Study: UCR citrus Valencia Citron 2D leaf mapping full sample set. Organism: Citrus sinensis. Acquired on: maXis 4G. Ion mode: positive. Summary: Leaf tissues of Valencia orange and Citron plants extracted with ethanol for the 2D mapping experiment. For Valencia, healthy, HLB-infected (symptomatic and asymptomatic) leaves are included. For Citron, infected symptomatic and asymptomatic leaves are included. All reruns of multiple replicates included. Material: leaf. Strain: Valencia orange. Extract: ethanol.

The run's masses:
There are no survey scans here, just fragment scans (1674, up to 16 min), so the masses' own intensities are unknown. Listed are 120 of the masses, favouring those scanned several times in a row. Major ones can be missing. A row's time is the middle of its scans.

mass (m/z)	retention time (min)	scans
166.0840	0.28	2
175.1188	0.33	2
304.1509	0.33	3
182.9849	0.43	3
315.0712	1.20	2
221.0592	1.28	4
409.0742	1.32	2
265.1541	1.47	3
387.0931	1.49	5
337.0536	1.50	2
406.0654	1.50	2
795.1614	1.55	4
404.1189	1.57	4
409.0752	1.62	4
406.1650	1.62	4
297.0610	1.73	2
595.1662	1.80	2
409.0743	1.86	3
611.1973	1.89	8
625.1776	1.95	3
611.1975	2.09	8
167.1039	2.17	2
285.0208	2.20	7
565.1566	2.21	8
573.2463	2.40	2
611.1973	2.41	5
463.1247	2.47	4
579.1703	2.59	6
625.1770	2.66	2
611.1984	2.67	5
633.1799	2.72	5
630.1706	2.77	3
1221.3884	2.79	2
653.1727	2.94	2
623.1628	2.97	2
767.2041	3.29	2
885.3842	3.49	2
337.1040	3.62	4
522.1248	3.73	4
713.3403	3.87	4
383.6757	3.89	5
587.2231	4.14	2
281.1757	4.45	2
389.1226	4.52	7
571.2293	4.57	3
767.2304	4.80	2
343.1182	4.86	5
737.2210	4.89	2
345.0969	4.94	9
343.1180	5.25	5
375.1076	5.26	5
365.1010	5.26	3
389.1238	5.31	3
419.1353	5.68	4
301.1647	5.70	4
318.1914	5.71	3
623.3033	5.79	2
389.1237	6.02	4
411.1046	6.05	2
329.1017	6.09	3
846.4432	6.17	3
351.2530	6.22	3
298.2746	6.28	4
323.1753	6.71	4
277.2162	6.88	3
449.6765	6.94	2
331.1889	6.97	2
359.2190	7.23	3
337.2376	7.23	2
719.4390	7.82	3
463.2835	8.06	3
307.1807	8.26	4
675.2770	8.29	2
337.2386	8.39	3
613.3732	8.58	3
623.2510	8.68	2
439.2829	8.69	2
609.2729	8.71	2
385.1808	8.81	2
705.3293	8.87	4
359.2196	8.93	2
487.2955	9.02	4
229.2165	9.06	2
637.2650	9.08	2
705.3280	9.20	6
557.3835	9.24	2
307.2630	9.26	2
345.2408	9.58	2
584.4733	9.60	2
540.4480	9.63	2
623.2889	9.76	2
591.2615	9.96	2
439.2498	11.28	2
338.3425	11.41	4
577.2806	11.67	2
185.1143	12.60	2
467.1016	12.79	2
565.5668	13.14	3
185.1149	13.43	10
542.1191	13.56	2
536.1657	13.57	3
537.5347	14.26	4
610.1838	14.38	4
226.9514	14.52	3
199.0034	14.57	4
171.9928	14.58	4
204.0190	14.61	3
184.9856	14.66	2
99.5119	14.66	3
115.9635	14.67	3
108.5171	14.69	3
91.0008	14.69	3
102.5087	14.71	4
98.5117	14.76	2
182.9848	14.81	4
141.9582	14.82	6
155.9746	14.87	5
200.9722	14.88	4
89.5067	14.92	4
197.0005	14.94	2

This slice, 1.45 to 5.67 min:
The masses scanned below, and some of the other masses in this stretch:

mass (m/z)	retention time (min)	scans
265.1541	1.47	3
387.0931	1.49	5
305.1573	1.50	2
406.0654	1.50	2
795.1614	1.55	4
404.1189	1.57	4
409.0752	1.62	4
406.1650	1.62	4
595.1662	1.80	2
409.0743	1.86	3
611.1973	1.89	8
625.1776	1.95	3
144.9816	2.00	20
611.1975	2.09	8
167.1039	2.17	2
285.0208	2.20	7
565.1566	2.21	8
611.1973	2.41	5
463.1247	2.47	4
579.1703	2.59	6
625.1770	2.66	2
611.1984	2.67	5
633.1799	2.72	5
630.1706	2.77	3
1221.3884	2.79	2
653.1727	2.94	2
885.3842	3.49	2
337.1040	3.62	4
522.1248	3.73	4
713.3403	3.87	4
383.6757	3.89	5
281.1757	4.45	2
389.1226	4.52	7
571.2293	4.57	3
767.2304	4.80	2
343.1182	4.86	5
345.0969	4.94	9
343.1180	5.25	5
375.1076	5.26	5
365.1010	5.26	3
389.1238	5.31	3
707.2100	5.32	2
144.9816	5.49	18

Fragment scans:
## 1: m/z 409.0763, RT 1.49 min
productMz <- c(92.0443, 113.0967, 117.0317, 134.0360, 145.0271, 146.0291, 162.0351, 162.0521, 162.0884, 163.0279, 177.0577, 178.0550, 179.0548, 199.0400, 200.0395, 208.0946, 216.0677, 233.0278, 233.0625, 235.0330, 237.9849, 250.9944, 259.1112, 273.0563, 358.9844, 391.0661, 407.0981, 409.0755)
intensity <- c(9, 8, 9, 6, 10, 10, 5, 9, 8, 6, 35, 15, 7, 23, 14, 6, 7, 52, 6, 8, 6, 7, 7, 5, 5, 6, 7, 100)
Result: The ion is C16H18NaO11+. A better scan would help confirm this.

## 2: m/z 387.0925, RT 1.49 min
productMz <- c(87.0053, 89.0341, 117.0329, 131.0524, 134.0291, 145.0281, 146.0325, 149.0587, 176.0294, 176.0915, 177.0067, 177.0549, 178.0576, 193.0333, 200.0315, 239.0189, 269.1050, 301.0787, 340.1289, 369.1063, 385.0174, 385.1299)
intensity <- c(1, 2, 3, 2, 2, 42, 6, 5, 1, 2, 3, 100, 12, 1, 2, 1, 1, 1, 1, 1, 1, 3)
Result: C16H19O11+; most likely C16H18O11 as [M+H]+. No structure assigned. (p = 0.97).
Peaks: 145.0281 C9H5O2+; 149.0587 C9H9O2+; 177.0549 C10H9O3+

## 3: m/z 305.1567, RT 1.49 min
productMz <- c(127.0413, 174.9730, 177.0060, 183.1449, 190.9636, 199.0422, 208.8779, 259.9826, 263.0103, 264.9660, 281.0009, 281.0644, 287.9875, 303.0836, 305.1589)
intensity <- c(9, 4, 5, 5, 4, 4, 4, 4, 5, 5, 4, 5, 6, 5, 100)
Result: The ion is C12H26NaO7+. This ion alone may not settle the call.

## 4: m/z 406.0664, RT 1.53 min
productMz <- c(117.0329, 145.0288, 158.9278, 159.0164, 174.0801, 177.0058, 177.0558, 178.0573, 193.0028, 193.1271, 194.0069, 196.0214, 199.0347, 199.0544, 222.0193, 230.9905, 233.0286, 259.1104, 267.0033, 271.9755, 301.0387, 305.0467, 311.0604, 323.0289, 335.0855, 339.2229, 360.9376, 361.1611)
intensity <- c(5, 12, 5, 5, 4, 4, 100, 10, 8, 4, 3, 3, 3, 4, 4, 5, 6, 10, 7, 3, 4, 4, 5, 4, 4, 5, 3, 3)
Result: Unassigned.

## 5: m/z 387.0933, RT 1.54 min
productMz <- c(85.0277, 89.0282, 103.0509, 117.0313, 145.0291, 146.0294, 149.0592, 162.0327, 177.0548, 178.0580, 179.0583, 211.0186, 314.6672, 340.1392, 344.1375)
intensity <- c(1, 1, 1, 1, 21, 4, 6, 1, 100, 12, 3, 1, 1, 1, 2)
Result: Tentatively O-Feruloylgalactaric acid, COc1cc(C=CC(=O)OC(C(=O)O)C(O)C(O)C(O)C(=O)O)ccc1O (C16H18O11, [M+H]+). (p = 0.50).
Peaks: 145.0291 C9H5O2+; 149.0592 C9H9O2+; 177.0548 C10H9O3+
Possible structures for C16H18O11 [M+H]+ (probability): O-Feruloylgalactaric acid, COc1cc(C=CC(=O)OC(C(=O)O)C(O)C(O)C(O)C(=O)O)ccc1O (50%); other (50%)

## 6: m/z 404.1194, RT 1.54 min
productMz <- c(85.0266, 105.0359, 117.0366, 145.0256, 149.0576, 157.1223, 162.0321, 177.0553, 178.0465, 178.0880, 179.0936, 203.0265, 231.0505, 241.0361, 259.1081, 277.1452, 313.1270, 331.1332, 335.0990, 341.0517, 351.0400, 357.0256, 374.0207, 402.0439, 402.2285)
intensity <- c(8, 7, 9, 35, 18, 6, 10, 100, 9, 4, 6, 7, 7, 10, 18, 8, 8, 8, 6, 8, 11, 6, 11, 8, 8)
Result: [M+NH4]+ of C16H18O11, probably O-Feruloylgalactaric acid, COc1cc(C=CC(=O)OC(C(=O)O)C(O)C(O)C(O)C(=O)O)ccc1O. This ion alone may not settle the call. (p = 0.74).
Peaks: 157.1223 C9H17O2+; 177.0553 C10H9O3+ feruloyl acylium; 231.0505 C9H11O7+; 313.1270 C15H21O7+ loss of CHNO4; 341.0517 C14H13O10+

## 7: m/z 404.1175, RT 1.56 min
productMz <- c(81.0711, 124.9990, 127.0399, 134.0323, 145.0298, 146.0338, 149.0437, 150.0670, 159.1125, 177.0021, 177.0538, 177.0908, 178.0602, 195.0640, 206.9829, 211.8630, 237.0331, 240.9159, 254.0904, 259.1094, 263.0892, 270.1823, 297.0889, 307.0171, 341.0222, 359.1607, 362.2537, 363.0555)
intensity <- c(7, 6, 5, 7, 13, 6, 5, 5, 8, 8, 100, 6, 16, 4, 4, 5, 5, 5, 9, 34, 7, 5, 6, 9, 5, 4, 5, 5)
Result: Best ion formula, uncertain: C16H22NO11+. This ion alone may not settle the call. (p = 0.73).
Peaks: 127.0399 C6H7O3+; 149.0437 C5H9O5+; 177.0021 C5H5O7+; 177.0538 C10H9O3+; 177.0908 C11H13O2+; 195.0640 C10H11O4+; 263.0892 C14H15O5+

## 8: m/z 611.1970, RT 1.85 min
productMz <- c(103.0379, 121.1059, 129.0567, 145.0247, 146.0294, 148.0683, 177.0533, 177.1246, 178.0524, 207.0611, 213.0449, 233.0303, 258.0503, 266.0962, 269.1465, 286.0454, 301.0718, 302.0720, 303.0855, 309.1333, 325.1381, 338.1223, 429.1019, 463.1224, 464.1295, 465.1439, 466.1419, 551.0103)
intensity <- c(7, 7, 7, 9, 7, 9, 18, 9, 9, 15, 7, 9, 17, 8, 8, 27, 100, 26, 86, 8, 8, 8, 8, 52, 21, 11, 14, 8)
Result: Likely Hesperidin, COc1ccc(C2CC(=O)c3c(O)cc(OC4OC(COC5OC(C)C(O)C(O)C5O)C(O)C(O)C4O)cc3O2)cc1O or a close isomer (C28H34O15, [M+H]+). (p = 0.82).
Peaks: 103.0379 C4H7O3+; 177.0533 C10H9O3+; 233.0303 C8H9O8+; 301.0718 C16H13O6+; 303.0855 C16H15O6+; 309.1333 C16H21O6+; 429.1019 C18H21O12+; 463.1224 C22H23O11+
Possible structures for C28H34O15 [M+H]+ (probability): Hesperidin, COc1ccc(C2CC(=O)c3c(O)cc(OC4OC(COC5OC(C)C(O)C(O)C5O)C(O)C(O)C4O)cc3O2)cc1O (19%); Neohesperidin, COc1ccc(C2CC(=O)c3c(O)cc(OC4OC(CO)C(O)C(O)C4OC4OC(C)C(O)C(O)C4O)cc3O2)cc1O (7%); COc1ccc(C=CC(=O)c2c(O)cc(OC3OC(CO)C(O)C(O)C3OC3OC(C)C(O)C(O)C3O)cc2O)cc1O (5%); Clematin, COc1cc(C2CC(=O)c3c(O)cc(OC4OC(COC5OC(C)C(O)C(O)C5O)C(O)C(O)C4O)cc3O2)ccc1O (3%); COc1cc(O)cc(C2CC(=O)c3c(O)cc(OC4OC(CO)C(O)C(O)C4OC4OC(C)C(O)C(O)C4O)cc3O2)c1 (3%); other (63%)

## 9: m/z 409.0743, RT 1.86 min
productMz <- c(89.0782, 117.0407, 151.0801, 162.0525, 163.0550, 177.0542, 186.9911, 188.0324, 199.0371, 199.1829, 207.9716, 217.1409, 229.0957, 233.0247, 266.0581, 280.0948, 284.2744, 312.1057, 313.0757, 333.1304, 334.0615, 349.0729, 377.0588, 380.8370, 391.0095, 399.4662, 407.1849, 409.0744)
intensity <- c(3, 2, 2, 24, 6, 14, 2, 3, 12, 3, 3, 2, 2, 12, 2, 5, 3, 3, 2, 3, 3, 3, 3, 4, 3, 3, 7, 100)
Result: Best ion formula, uncertain: C16H18NaO11+. (p = 0.53).
Peaks: 177.0542 C10H9O3+; 233.0247 C6H10NaO8+; 409.0744 C16H18NaO11+ (precursor)
Possible structures for C16H18O11 [M+Na]+ (probability): O-Feruloylgalactaric acid, COc1cc(C=CC(=O)OC(C(=O)O)C(O)C(O)C(O)C(=O)O)ccc1O (21%); other (79%)

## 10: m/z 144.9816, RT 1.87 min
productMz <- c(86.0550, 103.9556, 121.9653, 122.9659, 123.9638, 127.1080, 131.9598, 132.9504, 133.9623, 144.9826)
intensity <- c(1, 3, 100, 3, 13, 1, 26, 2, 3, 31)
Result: Likely inorganic or metal-containing ion. (p = 0.80)

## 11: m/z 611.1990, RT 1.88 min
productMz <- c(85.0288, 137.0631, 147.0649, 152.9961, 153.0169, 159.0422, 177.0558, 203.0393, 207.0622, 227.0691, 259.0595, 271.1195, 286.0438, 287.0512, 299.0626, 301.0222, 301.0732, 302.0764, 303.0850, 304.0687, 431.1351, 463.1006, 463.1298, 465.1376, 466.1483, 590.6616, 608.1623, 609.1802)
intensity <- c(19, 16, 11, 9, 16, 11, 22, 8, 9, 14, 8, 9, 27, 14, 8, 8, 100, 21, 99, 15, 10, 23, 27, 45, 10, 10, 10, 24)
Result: Likely Hesperidin, COc1ccc(C2CC(=O)c3c(O)cc(OC4OC(COC5OC(C)C(O)C(O)C5O)C(O)C(O)C4O)cc3O2)cc1O or a close isomer (C28H34O15, [M+H]+). (p = 0.82).
Peaks: 85.0288 C4H5O2+; 147.0649 C6H11O4+; 153.0169 C7H5O4+; 227.0691 C14H11O3+; 259.0595 C14H11O5+; 299.0626 C9H15O11+; 301.0732 C9H17O11+; 303.0850 C16H15O6+; 431.1351 C22H23O9+; 463.1006 C25H19O9+; 465.1376 C22H25O11+
Possible structures for C28H34O15 [M+H]+ (probability): Hesperidin, COc1ccc(C2CC(=O)c3c(O)cc(OC4OC(COC5OC(C)C(O)C(O)C5O)C(O)C(O)C4O)cc3O2)cc1O (48%); Neohesperidin, COc1ccc(C2CC(=O)c3c(O)cc(OC4OC(CO)C(O)C(O)C4OC4OC(C)C(O)C(O)C4O)cc3O2)cc1O (4%); other (48%)

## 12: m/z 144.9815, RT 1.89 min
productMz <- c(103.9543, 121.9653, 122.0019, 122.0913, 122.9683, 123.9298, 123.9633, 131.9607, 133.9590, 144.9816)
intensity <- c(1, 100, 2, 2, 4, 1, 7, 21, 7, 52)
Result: Likely inorganic or metal-containing ion. (p = 0.80)

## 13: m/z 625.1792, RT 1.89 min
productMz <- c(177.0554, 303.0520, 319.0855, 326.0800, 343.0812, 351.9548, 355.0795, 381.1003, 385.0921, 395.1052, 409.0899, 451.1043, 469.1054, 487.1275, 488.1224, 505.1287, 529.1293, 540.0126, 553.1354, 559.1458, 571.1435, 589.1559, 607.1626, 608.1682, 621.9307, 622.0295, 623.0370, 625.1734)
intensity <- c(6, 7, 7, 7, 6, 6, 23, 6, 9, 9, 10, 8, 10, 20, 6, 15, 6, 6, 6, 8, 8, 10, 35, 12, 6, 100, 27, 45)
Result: The ion is C28H33O16+. A better scan would help confirm this.

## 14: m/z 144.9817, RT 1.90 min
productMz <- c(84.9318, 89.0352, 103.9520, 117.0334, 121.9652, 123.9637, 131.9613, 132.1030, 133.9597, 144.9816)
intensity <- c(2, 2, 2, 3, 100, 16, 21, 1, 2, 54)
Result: Likely inorganic or metal-containing ion. (p = 0.80)

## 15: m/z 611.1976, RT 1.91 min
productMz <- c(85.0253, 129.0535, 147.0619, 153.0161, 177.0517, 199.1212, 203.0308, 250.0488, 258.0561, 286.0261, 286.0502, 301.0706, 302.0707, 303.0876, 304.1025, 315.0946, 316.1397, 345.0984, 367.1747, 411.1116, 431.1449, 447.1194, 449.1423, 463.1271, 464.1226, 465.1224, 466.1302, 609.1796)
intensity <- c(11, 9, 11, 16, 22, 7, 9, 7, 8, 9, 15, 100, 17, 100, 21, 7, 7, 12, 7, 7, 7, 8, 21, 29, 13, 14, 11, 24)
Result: Likely Hesperidin, COc1ccc(C2CC(=O)c3c(O)cc(OC4OC(COC5OC(C)C(O)C(O)C5O)C(O)C(O)C4O)cc3O2)cc1O or a close isomer (C28H34O15, [M+H]+). (p = 0.77).
Peaks: 129.0535 C6H9O3+; 301.0706 C16H13O6+; 303.0876 C16H15O6+; 345.0984 C18H17O7+; 367.1747 C19H27O7+; 411.1116 C15H23O13+; 431.1449 C26H23O6+; 449.1423 C22H25O10+; 465.1224 C18H25O14+
Possible structures for C28H34O15 [M+H]+ (probability): Hesperidin, COc1ccc(C2CC(=O)c3c(O)cc(OC4OC(COC5OC(C)C(O)C(O)C5O)C(O)C(O)C4O)cc3O2)cc1O (33%); Neohesperidin, COc1ccc(C2CC(=O)c3c(O)cc(OC4OC(CO)C(O)C(O)C4OC4OC(C)C(O)C(O)C4O)cc3O2)cc1O (4%); Clematin, COc1cc(C2CC(=O)c3c(O)cc(OC4OC(COC5OC(C)C(O)C(O)C5O)C(O)C(O)C4O)cc3O2)ccc1O (4%); COc1ccc(C=CC(=O)c2c(O)cc(OC3OC(CO)C(O)C(O)C3OC3OC(C)C(O)C(O)C3O)cc2O)cc1O (4%); other (55%)

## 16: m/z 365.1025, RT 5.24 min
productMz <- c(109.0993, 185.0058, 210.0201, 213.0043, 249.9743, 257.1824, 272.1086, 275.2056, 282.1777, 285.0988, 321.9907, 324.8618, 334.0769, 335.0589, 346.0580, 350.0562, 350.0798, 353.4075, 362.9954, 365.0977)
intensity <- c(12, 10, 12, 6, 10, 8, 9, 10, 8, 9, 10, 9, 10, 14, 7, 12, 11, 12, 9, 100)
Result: Best ion formula, uncertain: C19H18NaO6+. A better scan would help confirm this.

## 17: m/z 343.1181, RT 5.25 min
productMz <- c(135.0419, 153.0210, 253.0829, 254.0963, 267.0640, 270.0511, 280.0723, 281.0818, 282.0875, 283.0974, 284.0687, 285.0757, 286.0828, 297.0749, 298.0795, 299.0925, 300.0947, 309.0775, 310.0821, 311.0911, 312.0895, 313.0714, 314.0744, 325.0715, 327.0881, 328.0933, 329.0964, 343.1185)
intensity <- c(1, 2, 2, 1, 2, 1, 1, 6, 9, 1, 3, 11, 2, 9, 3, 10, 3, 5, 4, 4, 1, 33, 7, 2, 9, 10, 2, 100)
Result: [M+H]+ of Scutellarein tetramethyl ether (C19H18O6); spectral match. COc1ccc(-c2cc(=O)c3c(OC)c(OC)c(OC)cc3o2)cc1.
Peaks: 267.0640 C16H11O4+ loss of C3H8O2; 281.0818 C17H13O4+ loss of C2H6O2; 283.0974 C17H15O4+ loss of C2H4O2; 285.0757 C16H13O5+ loss of C3H6O; 297.0749 C17H13O5+ loss of C2H6O; 299.0925 C17H15O5+ loss of C2H4O; 309.0775 C18H13O5+; 311.0911 C18H15O5+ loss of CH4O; 313.0714 C17H13O6+ loss of C2H6; 327.0881 C18H15O6+ loss of CH4; 343.1185 C19H19O6+ (precursor)

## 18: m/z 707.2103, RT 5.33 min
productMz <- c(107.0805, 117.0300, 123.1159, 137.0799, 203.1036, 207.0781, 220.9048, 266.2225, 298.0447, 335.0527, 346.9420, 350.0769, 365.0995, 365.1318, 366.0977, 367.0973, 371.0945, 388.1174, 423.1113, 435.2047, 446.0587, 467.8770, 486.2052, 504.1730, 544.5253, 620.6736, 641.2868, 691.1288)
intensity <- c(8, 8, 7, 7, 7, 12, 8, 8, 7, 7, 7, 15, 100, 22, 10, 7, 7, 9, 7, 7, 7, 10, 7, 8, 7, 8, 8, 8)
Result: Comes out with scan 17, and together they fit one molecule, C19H18O6, as [M+H]+ there and [2M+Na]+ here. [2M+Na]+ of C19H18O6: Scutellarein tetramethyl ether, COc1ccc(-c2cc(=O)c3c(OC)c(OC)c(OC)cc3o2)cc1, or an isomer much like it. This ion alone may not settle the call. (p = 0.93).
Peaks: 117.0300 C6H6NaO+; 123.1159 C9H15+; 137.0799 C5H13O4+; 203.1036 C11H16NaO2+

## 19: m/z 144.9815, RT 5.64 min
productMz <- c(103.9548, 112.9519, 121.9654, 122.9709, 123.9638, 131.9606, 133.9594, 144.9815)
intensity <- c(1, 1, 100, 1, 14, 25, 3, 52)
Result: Likely inorganic or metal-containing ion. (p = 0.80)

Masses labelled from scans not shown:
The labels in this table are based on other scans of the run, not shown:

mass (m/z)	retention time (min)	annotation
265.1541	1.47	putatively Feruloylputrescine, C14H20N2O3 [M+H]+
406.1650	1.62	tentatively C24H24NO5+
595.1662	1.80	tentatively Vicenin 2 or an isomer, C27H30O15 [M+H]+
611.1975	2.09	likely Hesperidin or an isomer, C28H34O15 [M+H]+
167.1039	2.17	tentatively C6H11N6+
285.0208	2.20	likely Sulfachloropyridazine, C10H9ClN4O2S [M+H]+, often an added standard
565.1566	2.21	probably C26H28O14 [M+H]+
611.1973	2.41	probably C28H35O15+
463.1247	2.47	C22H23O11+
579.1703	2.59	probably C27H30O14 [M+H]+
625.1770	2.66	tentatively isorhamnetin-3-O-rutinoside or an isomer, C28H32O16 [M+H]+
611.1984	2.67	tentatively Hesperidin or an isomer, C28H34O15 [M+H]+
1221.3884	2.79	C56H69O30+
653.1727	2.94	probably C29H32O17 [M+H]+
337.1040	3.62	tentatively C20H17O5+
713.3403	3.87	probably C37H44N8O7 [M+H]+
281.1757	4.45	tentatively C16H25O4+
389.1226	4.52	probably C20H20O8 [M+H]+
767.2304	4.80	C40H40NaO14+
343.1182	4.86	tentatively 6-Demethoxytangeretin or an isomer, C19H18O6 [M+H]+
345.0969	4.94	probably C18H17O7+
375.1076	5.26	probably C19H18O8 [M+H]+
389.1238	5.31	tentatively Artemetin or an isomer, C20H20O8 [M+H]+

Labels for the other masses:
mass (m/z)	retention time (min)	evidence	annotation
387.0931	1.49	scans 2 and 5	tentatively O-Feruloylgalactaric acid, C16H18O11 [M+H]+
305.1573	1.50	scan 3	probably C12H26NaO7+
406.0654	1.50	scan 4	unknown
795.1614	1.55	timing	probably [2M+Na]+ of the molecule that gives 404.1189 (likely O-Feruloylgalactaric acid)
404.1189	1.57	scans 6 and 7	likely O-Feruloylgalactaric acid, C16H18O11 [M+NH4]+
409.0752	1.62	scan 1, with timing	probably [M+Na]+ of the molecule that gives 404.1189 (likely O-Feruloylgalactaric acid)
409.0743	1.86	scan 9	tentatively C16H18NaO11+
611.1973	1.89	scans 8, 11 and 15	likely Hesperidin or an isomer, C28H34O15 [M+H]+
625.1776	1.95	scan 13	probably C28H33O16+
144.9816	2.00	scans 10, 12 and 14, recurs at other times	probably an inorganic or metal-containing ion (perhaps background, or a peak's tail)
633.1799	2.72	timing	probably [M+Na]+ of the molecule that gives 611.1984 (tentatively Hesperidin or an isomer)
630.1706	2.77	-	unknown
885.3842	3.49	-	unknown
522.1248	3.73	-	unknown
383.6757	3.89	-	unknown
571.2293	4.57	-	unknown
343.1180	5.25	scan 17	putatively Scutellarein tetramethyl ether, C19H18O6 [M+H]+
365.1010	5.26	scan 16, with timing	probably [M+Na]+ of the molecule that gives 343.1180 (putatively Scutellarein tetramethyl ether)
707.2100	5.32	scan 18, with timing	probably [2M+Na]+ of the molecule that gives 343.1180 (putatively Scutellarein tetramethyl ether)
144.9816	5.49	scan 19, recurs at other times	probably an inorganic or metal-containing ion (perhaps background, or a peak's tail)

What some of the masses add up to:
- At 1.57 min, 3 masses probably come from one molecule, likely O-Feruloylgalactaric acid (C16H18O11): 404.1189 [M+NH4]+, 409.0752 [M+Na]+ and 795.1614 [2M+Na]+.
- At 2.67 min, 2 masses probably come from one molecule, tentatively Hesperidin or an isomer (C28H34O15): 611.1984 [M+H]+ and 633.1799 [M+Na]+.
- At 5.25 min, 3 masses probably come from one molecule, putatively Scutellarein tetramethyl ether (C19H18O6): 343.1180 [M+H]+, 365.1010 [M+Na]+ and 707.2100 [2M+Na]+.